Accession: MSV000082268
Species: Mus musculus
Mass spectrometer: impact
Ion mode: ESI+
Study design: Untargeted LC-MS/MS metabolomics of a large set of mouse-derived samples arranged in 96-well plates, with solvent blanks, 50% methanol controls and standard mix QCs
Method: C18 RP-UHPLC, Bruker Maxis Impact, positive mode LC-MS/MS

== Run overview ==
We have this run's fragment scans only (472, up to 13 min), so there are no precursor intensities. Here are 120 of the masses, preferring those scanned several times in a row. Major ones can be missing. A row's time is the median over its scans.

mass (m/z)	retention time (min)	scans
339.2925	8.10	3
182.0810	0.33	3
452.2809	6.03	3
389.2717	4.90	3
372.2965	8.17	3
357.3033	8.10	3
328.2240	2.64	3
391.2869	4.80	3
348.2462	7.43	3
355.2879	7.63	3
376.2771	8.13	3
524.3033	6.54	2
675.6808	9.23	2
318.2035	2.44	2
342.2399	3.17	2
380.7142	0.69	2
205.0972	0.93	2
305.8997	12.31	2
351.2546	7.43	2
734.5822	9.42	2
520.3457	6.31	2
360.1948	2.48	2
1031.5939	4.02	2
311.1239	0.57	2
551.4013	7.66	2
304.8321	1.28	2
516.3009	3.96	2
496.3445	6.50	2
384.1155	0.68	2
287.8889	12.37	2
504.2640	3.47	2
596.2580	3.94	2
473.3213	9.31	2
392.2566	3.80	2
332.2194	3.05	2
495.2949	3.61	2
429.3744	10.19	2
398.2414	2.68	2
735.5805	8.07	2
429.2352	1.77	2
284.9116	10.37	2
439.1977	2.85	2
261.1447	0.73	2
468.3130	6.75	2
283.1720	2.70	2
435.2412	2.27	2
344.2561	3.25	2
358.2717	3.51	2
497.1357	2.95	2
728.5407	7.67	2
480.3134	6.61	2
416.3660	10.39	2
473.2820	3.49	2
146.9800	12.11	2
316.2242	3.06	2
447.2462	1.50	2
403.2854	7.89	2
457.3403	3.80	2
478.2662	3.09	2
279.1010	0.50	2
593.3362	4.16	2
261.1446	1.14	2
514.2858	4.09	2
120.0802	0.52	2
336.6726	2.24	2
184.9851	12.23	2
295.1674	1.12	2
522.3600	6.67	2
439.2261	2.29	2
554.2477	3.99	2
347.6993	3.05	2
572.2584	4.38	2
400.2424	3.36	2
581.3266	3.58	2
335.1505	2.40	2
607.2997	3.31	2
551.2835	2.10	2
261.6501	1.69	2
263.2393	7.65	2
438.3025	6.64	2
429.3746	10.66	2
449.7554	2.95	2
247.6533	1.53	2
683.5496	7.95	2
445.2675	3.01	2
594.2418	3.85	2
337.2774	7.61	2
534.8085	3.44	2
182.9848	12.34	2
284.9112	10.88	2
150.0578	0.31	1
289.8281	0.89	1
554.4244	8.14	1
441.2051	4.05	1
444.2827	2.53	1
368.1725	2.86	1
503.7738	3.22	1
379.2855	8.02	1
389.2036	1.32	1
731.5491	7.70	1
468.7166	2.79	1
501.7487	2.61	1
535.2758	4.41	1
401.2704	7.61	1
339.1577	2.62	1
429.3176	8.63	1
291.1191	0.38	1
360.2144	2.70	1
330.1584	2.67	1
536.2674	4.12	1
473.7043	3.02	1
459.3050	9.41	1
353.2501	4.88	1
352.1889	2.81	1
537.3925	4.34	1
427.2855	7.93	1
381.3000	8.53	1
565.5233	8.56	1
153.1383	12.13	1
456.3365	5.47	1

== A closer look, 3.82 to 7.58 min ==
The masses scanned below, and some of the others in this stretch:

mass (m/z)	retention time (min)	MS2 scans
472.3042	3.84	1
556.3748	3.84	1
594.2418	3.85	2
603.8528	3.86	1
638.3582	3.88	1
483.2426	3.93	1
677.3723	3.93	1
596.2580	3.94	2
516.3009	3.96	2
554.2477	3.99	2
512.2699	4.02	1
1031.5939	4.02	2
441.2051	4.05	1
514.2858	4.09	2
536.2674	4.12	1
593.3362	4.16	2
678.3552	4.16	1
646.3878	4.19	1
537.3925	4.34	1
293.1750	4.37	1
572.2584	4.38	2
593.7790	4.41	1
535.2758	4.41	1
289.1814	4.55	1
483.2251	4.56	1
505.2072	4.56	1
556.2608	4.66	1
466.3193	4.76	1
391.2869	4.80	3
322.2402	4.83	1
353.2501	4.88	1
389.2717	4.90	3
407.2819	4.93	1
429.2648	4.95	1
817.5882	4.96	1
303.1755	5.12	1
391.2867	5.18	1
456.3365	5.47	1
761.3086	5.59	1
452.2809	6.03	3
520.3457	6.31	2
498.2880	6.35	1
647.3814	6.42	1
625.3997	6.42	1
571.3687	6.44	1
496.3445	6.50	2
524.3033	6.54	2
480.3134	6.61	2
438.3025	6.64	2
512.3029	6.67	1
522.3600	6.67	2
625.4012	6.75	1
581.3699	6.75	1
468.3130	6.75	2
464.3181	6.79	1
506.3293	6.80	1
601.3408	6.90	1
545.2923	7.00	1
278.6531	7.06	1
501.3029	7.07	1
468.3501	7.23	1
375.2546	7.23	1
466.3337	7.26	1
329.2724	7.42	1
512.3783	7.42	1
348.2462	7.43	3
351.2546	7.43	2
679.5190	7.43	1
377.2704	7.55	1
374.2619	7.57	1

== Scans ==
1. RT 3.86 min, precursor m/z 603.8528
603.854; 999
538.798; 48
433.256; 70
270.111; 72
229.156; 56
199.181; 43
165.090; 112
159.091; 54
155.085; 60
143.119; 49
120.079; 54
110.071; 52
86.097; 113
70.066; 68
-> Low-mass fragments fit 86.097 C5H12N+, 70.066 C4H8N+. Commonly read as 86.097 (leucine or isoleucine immonium), 70.066 (proline immonium), though other structures fit.

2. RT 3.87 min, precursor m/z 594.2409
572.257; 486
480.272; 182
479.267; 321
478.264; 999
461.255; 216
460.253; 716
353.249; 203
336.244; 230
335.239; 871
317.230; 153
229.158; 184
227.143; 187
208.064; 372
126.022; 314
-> C26H44NO10S2+; most likely C26H43NO10S2 as [M+H]+. No structure assigned. Likely class: Steroids and steroid derivatives.
Chance of each structure for C26H43NO10S2 [M+H]+:
- CC(CCC(=O)NCCS(=O)(=O)O)C1CCC2C3C(=O)CC4CC(OS(=O)(=O)O)CCC4(C)C3CC(O)C12C (in silico) 4%
- CC(CCC(=O)NCCS(=O)(=O)O)C1CCC2C3C(OS(=O)(=O)O)CC4CC(=O)CCC4(C)C3CC(O)C12C (in silico) 3%
- CC(CCC(=O)NCCS(=O)(=O)O)C1CCC2C3C(O)CC4CC(=O)CCC4(C)C3CC(OS(=O)(=O)O)C12C (in silico) 3%
- not listed 90%
Fragment ions:
- 229.158 C16H21O+
- 227.143 C16H19O+
- 208.064 C7H14NO4S+
- 126.022 C2H8NO3S+

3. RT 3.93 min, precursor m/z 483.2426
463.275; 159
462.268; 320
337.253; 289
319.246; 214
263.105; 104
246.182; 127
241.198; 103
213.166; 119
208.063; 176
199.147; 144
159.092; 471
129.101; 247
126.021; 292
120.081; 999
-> Not annotated.

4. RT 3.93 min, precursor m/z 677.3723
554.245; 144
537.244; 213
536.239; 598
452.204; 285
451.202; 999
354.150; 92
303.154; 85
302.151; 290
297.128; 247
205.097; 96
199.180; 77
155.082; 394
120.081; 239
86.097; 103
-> C33H53N6O7S+; most likely C33H52N6O7S as [M+H]+. No structure assigned.
Fragment ions:
- 536.239 C26H38N3O7S+
- 205.097 C11H13N2O2+
- 199.180 C11H23N2O+
- 155.082 C7H11N2O2+
- 86.097 C5H12N+

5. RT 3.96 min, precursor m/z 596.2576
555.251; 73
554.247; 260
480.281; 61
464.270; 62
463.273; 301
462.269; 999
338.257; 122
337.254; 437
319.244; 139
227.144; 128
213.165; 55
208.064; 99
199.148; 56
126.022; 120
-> [M+H]+ of C26H45NO10S2; a weak lead is 3-Sulfocholyltaurine, CC(CCC(=O)NCCS(=O)(=O)O)C1CCC2C3C(O)CC4CC(OS(=O)(=O)O)CCC4(C)C3CC(O)C12C or something close to it.
Chance of each structure for C26H45NO10S2 [M+H]+:
- 3-Sulfocholyltaurine, CC(CCC(=O)NCCS(=O)(=O)O)C1CCC2C3C(O)CC4CC(OS(=O)(=O)O)CCC4(C)C3CC(O)C12C 40%
- CC(CCC(=O)NCCS(=O)(=O)O)C1CCC2C3C(OS(=O)(=O)O)CC4CC(O)CCC4(C)C3CC(O)C12C 13%
- CC(CCC(=O)NCCS(=O)(=O)O)C1CCC2C3C(OS(=O)(=O)O)C(O)C4CC(O)CCC4(C)C3CCC12C 6%
- not listed 41%
Fragment ions:
- 554.247 C24H44NO9S2+
- 227.144 C16H19O+
- 213.165 C16H21+
- 208.064 C7H14NO4S+
- 199.148 C15H19+
- 126.022 C2H8NO3S+

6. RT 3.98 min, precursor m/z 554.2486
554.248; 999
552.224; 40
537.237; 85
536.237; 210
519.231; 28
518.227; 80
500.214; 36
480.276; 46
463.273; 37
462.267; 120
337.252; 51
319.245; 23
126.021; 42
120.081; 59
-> Ranked ion formulas (unconfirmed): C27H40NO9S+ 0.12. Losses from the precursor: H2O to 536.237, 2 H2O to 518.227, 3 H2O to 500.214.

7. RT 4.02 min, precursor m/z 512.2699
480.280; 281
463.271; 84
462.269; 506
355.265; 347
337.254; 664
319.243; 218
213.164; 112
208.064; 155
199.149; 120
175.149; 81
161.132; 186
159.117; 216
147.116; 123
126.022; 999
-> Tentative composition C26H42NO7S+.
Fragment ions:
- 213.164 C16H21+
- 208.064 C7H14NO4S+
- 199.149 C15H19+
- 175.149 C13H19+
- 161.132 C12H17+
- 159.117 C12H15+
- 147.116 C11H15+
- 126.022 C2H8NO3S+

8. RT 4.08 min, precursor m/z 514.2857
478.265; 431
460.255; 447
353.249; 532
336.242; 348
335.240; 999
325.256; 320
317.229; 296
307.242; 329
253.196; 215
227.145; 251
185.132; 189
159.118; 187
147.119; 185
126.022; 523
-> Tentatively 7-oxo-taurodeoxycholate, CC(CCC(=O)NCCS(=O)(=O)O)C1CCC2C3C(=O)CC4CC(O)CCC4(C)C3CC(O)C12C (C26H43NO7S, [M+H]+).
Chance of each structure for C26H43NO7S [M+H]+:
- 7-oxo-taurodeoxycholate, CC(CCC(=O)NCCS(=O)(=O)O)C1CCC2C3C(=O)CC4CC(O)CCC4(C)C3CC(O)C12C 68%
- not listed 32%
Fragment ions:
- 478.265 C26H40NO5S+
- 460.255 C26H38NO4S+
- 307.242 C23H31+
- 253.196 C19H25+
- 185.132 C14H17+
- 159.118 C12H15+
- 147.119 C11H15+
- 126.022 C2H8NO3S+

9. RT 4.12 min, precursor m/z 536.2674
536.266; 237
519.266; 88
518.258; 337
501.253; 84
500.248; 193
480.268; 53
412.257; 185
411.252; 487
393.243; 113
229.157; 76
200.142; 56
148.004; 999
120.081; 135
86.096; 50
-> Comes out with scan 8, and the two masses fit one molecule, C26H43NO7S, as [M+H]+ there and [M+Na]+ here. From this scan alone: [M+Na]+ of C26H43NO7S; a weak lead is CC(CCC(=O)NCCS(=O)(=O)O)C1CCC2C3C(O)CC4CC(O)CCC4(C)C3CC(=O)C12C or something close to it.
Fragment ions:
- 536.266 precursor
- 518.258 C26H41NNaO6S+
- 86.096 C5H12N+

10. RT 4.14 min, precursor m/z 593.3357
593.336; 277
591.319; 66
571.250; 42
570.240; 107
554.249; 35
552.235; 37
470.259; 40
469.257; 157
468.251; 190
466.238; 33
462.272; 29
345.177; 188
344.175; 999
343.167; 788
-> C33H45N4O6+; most likely C33H44N4O6 as [M+H]+. No structure assigned.
Chance of each structure for C33H44N4O6 [M+H]+:
- CCC1=C(C)C(=O)NC1CC1=NC(=Cc2[nH]c(CC3NC(=O)C(CC)C3C)c(C)c2CCC(=O)O)C(CCC(=O)O)=C1C (in silico) 12%
- CCC=C(C)C(Cc1[nH]c(C=C2N=C(CC3NC(=O)C(C)=C3CC)C(C)=C2CCC(=O)O)c(CCC(=O)O)c1C)NC=O 4%
- not listed 84%
Fragment ions:
- 593.336 precursor
- 469.257 C28H37O6+
- 344.175 C22H22N3O+

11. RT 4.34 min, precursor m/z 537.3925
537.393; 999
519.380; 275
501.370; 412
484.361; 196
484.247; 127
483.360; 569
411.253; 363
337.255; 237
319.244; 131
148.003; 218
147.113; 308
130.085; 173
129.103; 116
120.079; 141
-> [M+H]+ of C30H52N2O6; probably Lys-CA, CC(CCC(=O)NC(CCCCN)C(=O)O)C1CCC2C3C(O)CC4CC(O)CCC4(C)C3CC(O)C12C or a near isomer.
Chance of each structure for C30H52N2O6 [M+H]+:
- Lys-CA, CC(CCC(=O)NC(CCCCN)C(=O)O)C1CCC2C3C(O)CC4CC(O)CCC4(C)C3CC(O)C12C 30%
- not listed 70%
Fragment ions:
- 537.393 precursor
- 519.380 C30H51N2O5+
- 501.370 C30H49N2O4+
- 483.360 C30H47N2O3+
- 411.253 C21H35N2O6+
- 337.255 C17H37O6+
- 147.113 C6H15N2O2+
- 130.085 C6H12NO2+
- 129.103 C6H13N2O+

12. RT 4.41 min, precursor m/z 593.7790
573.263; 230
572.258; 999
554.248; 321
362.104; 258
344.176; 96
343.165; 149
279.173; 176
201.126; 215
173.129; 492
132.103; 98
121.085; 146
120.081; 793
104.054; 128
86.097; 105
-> Low-mass fragments fit 86.097 C5H12N+.

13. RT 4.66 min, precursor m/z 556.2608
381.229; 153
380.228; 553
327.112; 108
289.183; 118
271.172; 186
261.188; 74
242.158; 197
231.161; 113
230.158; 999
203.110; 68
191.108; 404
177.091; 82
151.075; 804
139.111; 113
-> C27H42NO9S+; most likely C27H41NO9S as [M+H]+. No structure assigned.
Chance of each structure for C27H41NO9S [M+H]+:
- CSCCNC(=O)C(C)CCCC1(C)CCc2cc(OC3OC(C(=O)O)C(O)C(O)C3O)c(C)c(C)c2O1 (in silico) 17%
- not listed 83%
Fragment ions:
- 242.158 C13H24NOS+
- 230.158 C12H24NOS+
- 191.108 C12H15O2+
- 177.091 C11H13O2+
- 151.075 C9H11O2+
- 139.111 C9H15O+

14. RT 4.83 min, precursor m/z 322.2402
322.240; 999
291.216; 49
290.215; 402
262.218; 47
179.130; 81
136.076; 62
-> [M+H]+ of C19H31NO3; a weak lead is methyl 12-(5-hydroxy-6-methyl-2-pyridinyl)dodecanoate, COC(=O)CCCCCCCCCCCc1ccc(O)c(C)n1 or something close to it.
Chance of each structure for C19H31NO3 [M+H]+:
- methyl 12-(5-hydroxy-6-methyl-2-pyridinyl)dodecanoate, COC(=O)CCCCCCCCCCCc1ccc(O)c(C)n1 27%
- not listed 73%
Fragment ions:
- 322.240 precursor
- 290.215 C18H28NO2+
- 262.218 C17H28NO+
- 136.076 C8H10NO+

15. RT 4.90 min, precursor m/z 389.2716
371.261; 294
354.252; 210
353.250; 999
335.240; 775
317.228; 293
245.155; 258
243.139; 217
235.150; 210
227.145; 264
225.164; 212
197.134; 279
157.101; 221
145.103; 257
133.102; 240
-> Likely 7-Ketodeoxycholic acid, CC(CCC(=O)O)C1CCC2C3C(=O)CC4CC(O)CCC4(C)C3CC(O)C12C (C24H38O5, [M+H-H2O]+).
Chance of each structure:
- 7-Ketodeoxycholic acid, CC(CCC(=O)O)C1CCC2C3C(=O)CC4CC(O)CCC4(C)C3CC(O)C12C as [M+H-H2O]+ 74%
- 9(11),(5beta)-Cholenic acid-3alpha-ol-12-one, CC(CCC(=O)O)C1CCC2C3CCC4CC(O)CCC4(C)C3=CC(=O)C12C as [M+H]+ 4%
- not listed 22%
Fragment ions:
- 371.261 C24H35O3+
- 353.250 C24H33O2+
- 335.240 C24H31O+
- 317.228 C24H29+
- 245.155 C16H21O2+
- 243.139 C16H19O2+
- 227.145 C16H19O+
- 225.164 C17H21+
- 197.134 C15H17+
- 157.101 C12H13+
- 145.103 C11H13+
- 133.102 C10H13+

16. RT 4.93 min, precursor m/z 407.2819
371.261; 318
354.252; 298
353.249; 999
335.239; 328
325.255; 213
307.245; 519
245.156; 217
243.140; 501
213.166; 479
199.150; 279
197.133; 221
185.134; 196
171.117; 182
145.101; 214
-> C24H38O5, seen as [M+H]+. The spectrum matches 3-alpha-7-beta-12-keto, CC(CCC(=O)O)C1CCC2C3C(O)CC4CC(O)CCC4(C)C3CC(=O)C12C (MSI level 2).
Fragment ions:
- 371.261 C24H35O3+
- 353.249 C24H33O2+
- 335.239 C24H31O+
- 325.255 C23H33O+
- 307.245 C23H31+
- 245.156 C16H21O2+
- 213.166 C16H21+
- 199.150 C15H19+
- 197.133 C15H17+
- 185.134 C14H17+
- 171.117 C13H15+
- 145.101 C11H13+

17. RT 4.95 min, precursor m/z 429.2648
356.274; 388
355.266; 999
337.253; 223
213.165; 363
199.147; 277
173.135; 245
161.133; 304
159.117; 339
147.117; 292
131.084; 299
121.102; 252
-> Elutes with scan 16, and together they fit one molecule, C24H38O5, as [M+H]+ there and [M+Na]+ here. The ion is then C24H38NaO5+.
Fragment ions:
- 355.266 C24H35O2+
- 213.165 C16H21+
- 161.133 C12H17+
- 159.117 C12H15+
- 147.117 C11H15+
- 121.102 C9H13+

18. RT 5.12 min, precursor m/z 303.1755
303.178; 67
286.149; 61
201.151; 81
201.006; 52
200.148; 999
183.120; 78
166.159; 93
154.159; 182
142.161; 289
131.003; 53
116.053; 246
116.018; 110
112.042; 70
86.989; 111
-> [M+H]+ of C14H26N2O3S; probably 2-[(2-octyl-1,3-thiazolidine-4-carbonyl)amino]acetic acid, CCCCCCCCC1NC(C(=O)NCC(=O)O)CS1 or a near isomer. Likely class: Carboxylic acids and derivatives.
Fragment ions:
- 286.149 C14H24NO3S+
- 200.148 C11H22NS+
- 183.120 C11H19S+
- 166.159 C11H20N+
- 154.159 C10H20N+
- 142.161 C9H20N+
- 116.053 C5H10NS+
- 116.018 C4H6NOS+
- 86.989 C3H3OS+

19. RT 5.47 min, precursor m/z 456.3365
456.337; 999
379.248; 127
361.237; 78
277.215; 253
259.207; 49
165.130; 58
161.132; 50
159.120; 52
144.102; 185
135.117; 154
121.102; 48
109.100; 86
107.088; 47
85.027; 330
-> Tentative composition C25H46NO6+.
Fragment ions:
- 456.337 precursor
- 379.248 C22H35O5+
- 361.237 C22H33O4+
- 277.215 C18H29O2+
- 161.132 C12H17+
- 144.102 C7H14NO2+
- 135.117 C10H15+
- 121.102 C9H13+
- 109.100 C8H13+
- 107.088 C8H11+
- 85.027 C4H5O2+

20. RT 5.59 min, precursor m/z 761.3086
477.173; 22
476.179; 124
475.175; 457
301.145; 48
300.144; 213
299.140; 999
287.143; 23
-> [M+H]+ of C39H44N4O12; a weak lead is Bilirubin glucuronide, C=CC1=C(C)C(=Cc2[nH]c(Cc3[nH]c(C=C4NC(=O)C(C)=C4C=C)c(C)c3CCC(=O)O)c(CCC(=O)OC3OC(C(=O)O)C(O)C(O)C3O)c2C)NC1=O or something close to it.
Chance of each structure for C39H44N4O12 [M+H]+:
- Bilirubin glucuronide, C=CC1=C(C)C(=Cc2[nH]c(Cc3[nH]c(C=C4NC(=O)C(C)=C4C=C)c(C)c3CCC(=O)O)c(CCC(=O)OC3OC(C(=O)O)C(O)C(O)C3O)c2C)NC1=O 23%
- mono(glucosyluronic acid)bilirubin, C=CC1=C(C)C(=Cc2[nH]c(Cc3[nH]c(C=C4NC(=O)C(C)=C4C=C)c(C)c3CCC(=O)OC3OC(C(=O)O)C(O)C(O)C3O)c(CCC(=O)O)c2C)NC1=O 21%
- C=CC1=C(C)C(=Cc2[nH]c(Cc3[nH]c(C=C4NC(=O)C(C)=C4C=C)c(C)c3CCC(=O)O)c(CCC(=O)OC3C(O)C(O)OC(C(=O)O)C3O)c2C)NC1=O 3%
- C=CC1=C(C)C(=Cc2[nH]c(Cc3[nH]c(C=C4NC(=O)C(C)=C4C=C)c(C)c3CCC(=O)O)c(CCC(=O)OC3C(O)OC(C(=O)O)C(O)C3O)c2C)NC1=O 3%
- not listed 50%

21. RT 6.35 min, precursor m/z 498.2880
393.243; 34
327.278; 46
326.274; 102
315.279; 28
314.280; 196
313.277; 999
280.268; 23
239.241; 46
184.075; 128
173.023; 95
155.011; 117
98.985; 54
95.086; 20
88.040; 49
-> Likely the lipid LPS 16:0 (C22H44NO9P, [M+H]+).
Fragment ions:
- 313.277 C19H37O3+
- 155.011 C3H8O5P+
- 98.985 H4O4P+
- 88.040 C3H6NO2+

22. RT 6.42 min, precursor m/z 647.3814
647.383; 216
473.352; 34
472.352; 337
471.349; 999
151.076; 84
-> C34H56NaO10+; most likely C34H56O10 as [M+Na]+. No structure assigned.
Fragment ions:
- 647.383 precursor
- 151.076 C9H11O2+

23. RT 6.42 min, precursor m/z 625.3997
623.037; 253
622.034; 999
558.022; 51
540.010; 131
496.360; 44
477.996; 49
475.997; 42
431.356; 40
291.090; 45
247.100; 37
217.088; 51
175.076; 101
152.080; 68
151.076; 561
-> Comes out with scan 22, and the two masses fit one molecule, C34H56O10, as [M+Na]+ there and [M+H]+ here. The ion is then C34H57O10+.

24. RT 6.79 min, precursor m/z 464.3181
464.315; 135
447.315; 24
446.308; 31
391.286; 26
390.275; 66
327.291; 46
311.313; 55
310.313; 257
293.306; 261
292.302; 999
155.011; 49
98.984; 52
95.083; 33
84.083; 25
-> Tentatively the lipid LPE O-18:2 (C23H46NO6P, [M+H]+). A better scan would help confirm this.
Fragment ions:
- 464.315 precursor
- 390.275 C20H41NO4P+
- 327.291 C20H39O3+
- 310.313 C20H40NO+
- 292.302 C20H38N+
- 155.011 C3H8O5P+
- 98.984 H4O4P+

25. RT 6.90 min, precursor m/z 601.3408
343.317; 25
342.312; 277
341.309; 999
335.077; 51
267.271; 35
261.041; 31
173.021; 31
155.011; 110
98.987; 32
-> Likely the lipid LPI 18:0 (C27H53O12P, [M+H]+).
Fragment ions:
- 341.309 C21H41O3+
- 335.077 C9H20O11P+

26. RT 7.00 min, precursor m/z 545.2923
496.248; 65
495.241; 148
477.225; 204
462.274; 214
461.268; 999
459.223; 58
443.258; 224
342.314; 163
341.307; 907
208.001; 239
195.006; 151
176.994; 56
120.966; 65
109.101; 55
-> Ranked ion formulas (unconfirmed): C30H42KN4O3+ 0.68. If right, neutral C30H42N4O3, [M+K]+. Assuming C30H42KN4O3+: assigned ions: 477.225 C25H34KN4O3+, 461.268 C26H38KN4O+, 109.101 C8H13+. Losses from the precursor: C5H8 to 477.225.

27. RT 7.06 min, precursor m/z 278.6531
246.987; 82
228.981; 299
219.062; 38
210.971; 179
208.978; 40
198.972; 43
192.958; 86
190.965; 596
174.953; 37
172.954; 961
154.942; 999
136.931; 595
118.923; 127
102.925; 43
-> Reads as inorganic or metal-containing ion.

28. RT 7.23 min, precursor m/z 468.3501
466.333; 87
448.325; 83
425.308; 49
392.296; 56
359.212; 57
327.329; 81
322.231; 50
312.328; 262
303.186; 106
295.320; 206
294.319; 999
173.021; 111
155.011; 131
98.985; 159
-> Likely the lipid LPE O-18:0 (C23H50NO6P, [M+H]+).
Fragment ions:
- 425.308 C21H46O6P+
- 392.296 C20H43NO4P+
- 327.329 C21H43O2+
- 312.328 C20H42NO+
- 294.319 C20H40N+
- 173.021 C3H10O6P+
- 155.011 C3H8O5P+
- 98.985 H4O4P+

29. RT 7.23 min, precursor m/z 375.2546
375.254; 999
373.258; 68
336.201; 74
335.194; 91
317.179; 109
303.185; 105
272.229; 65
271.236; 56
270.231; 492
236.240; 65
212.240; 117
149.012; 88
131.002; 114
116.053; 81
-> The ion is C21H36NaO4+. Another ion of the same compound would help confirm this.

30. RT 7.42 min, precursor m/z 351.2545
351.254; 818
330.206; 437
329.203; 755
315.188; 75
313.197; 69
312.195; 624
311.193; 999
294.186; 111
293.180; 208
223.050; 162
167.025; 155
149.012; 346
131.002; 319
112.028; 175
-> The ion is C19H36NaO4+. Another ion of the same compound would help confirm this. Some main peaks are unassigned, so the spectrum may be mixed.

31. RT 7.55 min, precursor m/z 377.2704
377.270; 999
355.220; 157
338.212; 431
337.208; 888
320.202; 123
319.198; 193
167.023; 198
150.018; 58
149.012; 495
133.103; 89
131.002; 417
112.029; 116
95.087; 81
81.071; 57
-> The ion is C21H38NaO4+. Another ion of the same compound would help confirm this. Some main peaks are unassigned, so the spectrum may be mixed.

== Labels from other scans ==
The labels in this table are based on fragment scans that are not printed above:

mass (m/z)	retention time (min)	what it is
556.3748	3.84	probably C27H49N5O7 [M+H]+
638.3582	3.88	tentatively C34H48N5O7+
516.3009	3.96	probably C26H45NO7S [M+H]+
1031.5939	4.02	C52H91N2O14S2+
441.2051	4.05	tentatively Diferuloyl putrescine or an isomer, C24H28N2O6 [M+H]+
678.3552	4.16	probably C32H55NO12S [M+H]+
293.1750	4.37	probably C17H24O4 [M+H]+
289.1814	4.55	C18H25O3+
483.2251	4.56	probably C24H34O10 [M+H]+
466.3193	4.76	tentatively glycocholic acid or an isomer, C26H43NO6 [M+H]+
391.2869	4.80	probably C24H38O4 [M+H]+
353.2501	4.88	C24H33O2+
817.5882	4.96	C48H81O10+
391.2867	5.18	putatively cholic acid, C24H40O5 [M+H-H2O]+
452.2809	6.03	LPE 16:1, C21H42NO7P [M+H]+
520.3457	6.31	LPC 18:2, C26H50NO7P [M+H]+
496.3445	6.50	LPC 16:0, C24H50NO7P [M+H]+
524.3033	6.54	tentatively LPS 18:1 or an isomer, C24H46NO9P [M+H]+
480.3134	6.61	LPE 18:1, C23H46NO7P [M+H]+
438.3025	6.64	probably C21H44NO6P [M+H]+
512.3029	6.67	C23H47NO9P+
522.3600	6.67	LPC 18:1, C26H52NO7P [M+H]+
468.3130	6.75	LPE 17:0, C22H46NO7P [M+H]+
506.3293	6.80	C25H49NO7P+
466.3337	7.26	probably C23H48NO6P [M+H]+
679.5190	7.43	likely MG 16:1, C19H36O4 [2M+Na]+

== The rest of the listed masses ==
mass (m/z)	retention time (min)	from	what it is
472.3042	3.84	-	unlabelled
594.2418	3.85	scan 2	probably C26H43NO10S2 [M+H]+
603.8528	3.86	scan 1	unlabelled
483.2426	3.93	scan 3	unlabelled
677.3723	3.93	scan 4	probably C33H52N6O7S [M+H]+
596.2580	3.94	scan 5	tentatively 3-Sulfocholyltaurine or an isomer, C26H45NO10S2 [M+H]+
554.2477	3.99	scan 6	unlabelled
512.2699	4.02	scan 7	tentatively C26H42NO7S+
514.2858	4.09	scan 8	tentatively 7-oxo-taurodeoxycholate, C26H43NO7S [M+H]+
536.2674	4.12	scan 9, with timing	tentatively CC(CCC(=O)NCCS(=O)(=O)O)C1CCC2C3C(O)CC4CC(O)CCC4(C)C3CC(=O)C12C or an isomer, C26H43NO7S [M+Na]+, though it may just be [M+Na]+ of the molecule that gives 514.2858 (tentatively 7-oxo-taurodeoxycholate)
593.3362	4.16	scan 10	probably C33H44N4O6 [M+H]+
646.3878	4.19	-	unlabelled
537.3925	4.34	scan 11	likely Lys-CA or an isomer, C30H52N2O6 [M+H]+
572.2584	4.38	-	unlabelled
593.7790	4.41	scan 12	unlabelled
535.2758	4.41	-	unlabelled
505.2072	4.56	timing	probably [M+Na]+ of the molecule that gives 483.2251 (C24H34O10)
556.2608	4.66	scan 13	probably C27H41NO9S [M+H]+
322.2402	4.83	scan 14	tentatively methyl 12-(5-hydroxy-6-methyl-2-pyridinyl)dodecanoate or an isomer, C19H31NO3 [M+H]+
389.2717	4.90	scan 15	likely 7-Ketodeoxycholic acid, C24H38O5 [M+H-H2O]+
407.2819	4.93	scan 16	putatively 3-alpha-7-beta-12-keto, C24H38O5 [M+H]+
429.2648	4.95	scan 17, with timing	probably [M+Na]+ of the molecule that gives 407.2819 (putatively 3-alpha-7-beta-12-keto)
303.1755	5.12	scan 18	likely 2-[(2-octyl-1,3-thiazolidine-4-carbonyl)amino]acetic acid or an isomer, C14H26N2O3S [M+H]+
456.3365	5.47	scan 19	tentatively C25H46NO6+
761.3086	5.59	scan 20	tentatively Bilirubin glucuronide or an isomer, C39H44N4O12 [M+H]+
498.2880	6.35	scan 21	likely LPS 16:0, C22H44NO9P [M+H]+
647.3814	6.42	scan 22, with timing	probably [M+Na]+ of the molecule that gives 625.3997 (C34H56O10)
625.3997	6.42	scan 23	probably C34H56O10 [M+H]+ (the spectrum may be mixed)
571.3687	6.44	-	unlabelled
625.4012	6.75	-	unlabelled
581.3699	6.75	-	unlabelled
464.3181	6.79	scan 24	tentatively LPE O-18:2, C23H46NO6P [M+H]+
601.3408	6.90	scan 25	likely LPI 18:0, C27H53O12P [M+H]+
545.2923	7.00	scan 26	unlabelled
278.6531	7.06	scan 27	probably an inorganic or metal-containing ion
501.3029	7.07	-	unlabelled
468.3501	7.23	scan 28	likely LPE O-18:0, C23H50NO6P [M+H]+
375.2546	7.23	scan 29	probably C21H36NaO4+
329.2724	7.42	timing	probably [M+H]+ of the molecule that gives 679.5190 (likely MG 16:1)
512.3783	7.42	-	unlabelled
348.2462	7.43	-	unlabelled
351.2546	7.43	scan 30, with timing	probably [M+Na]+ of the molecule that gives 679.5190 (likely MG 16:1)
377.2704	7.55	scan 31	probably C21H38NaO4+ (the spectrum may be mixed)
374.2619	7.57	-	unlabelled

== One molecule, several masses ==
- At 4.56 min, 2 masses probably come from one molecule, C24H34O10: 483.2251 [M+H]+ and 505.2072 [M+Na]+.
- At 4.93 min, 2 masses probably come from one molecule, putatively 3-alpha-7-beta-12-keto (C24H38O5): 407.2819 [M+H]+ and 429.2648 [M+Na]+.
- At 6.42 min, 2 masses probably come from one molecule, C34H56O10: 625.3997 [M+H]+ and 647.3814 [M+Na]+.
- At 7.43 min, 3 masses probably come from one molecule, likely MG 16:1 (C19H36O4): 679.5190 [2M+Na]+, 329.2724 [M+H]+ and 351.2546 [M+Na]+.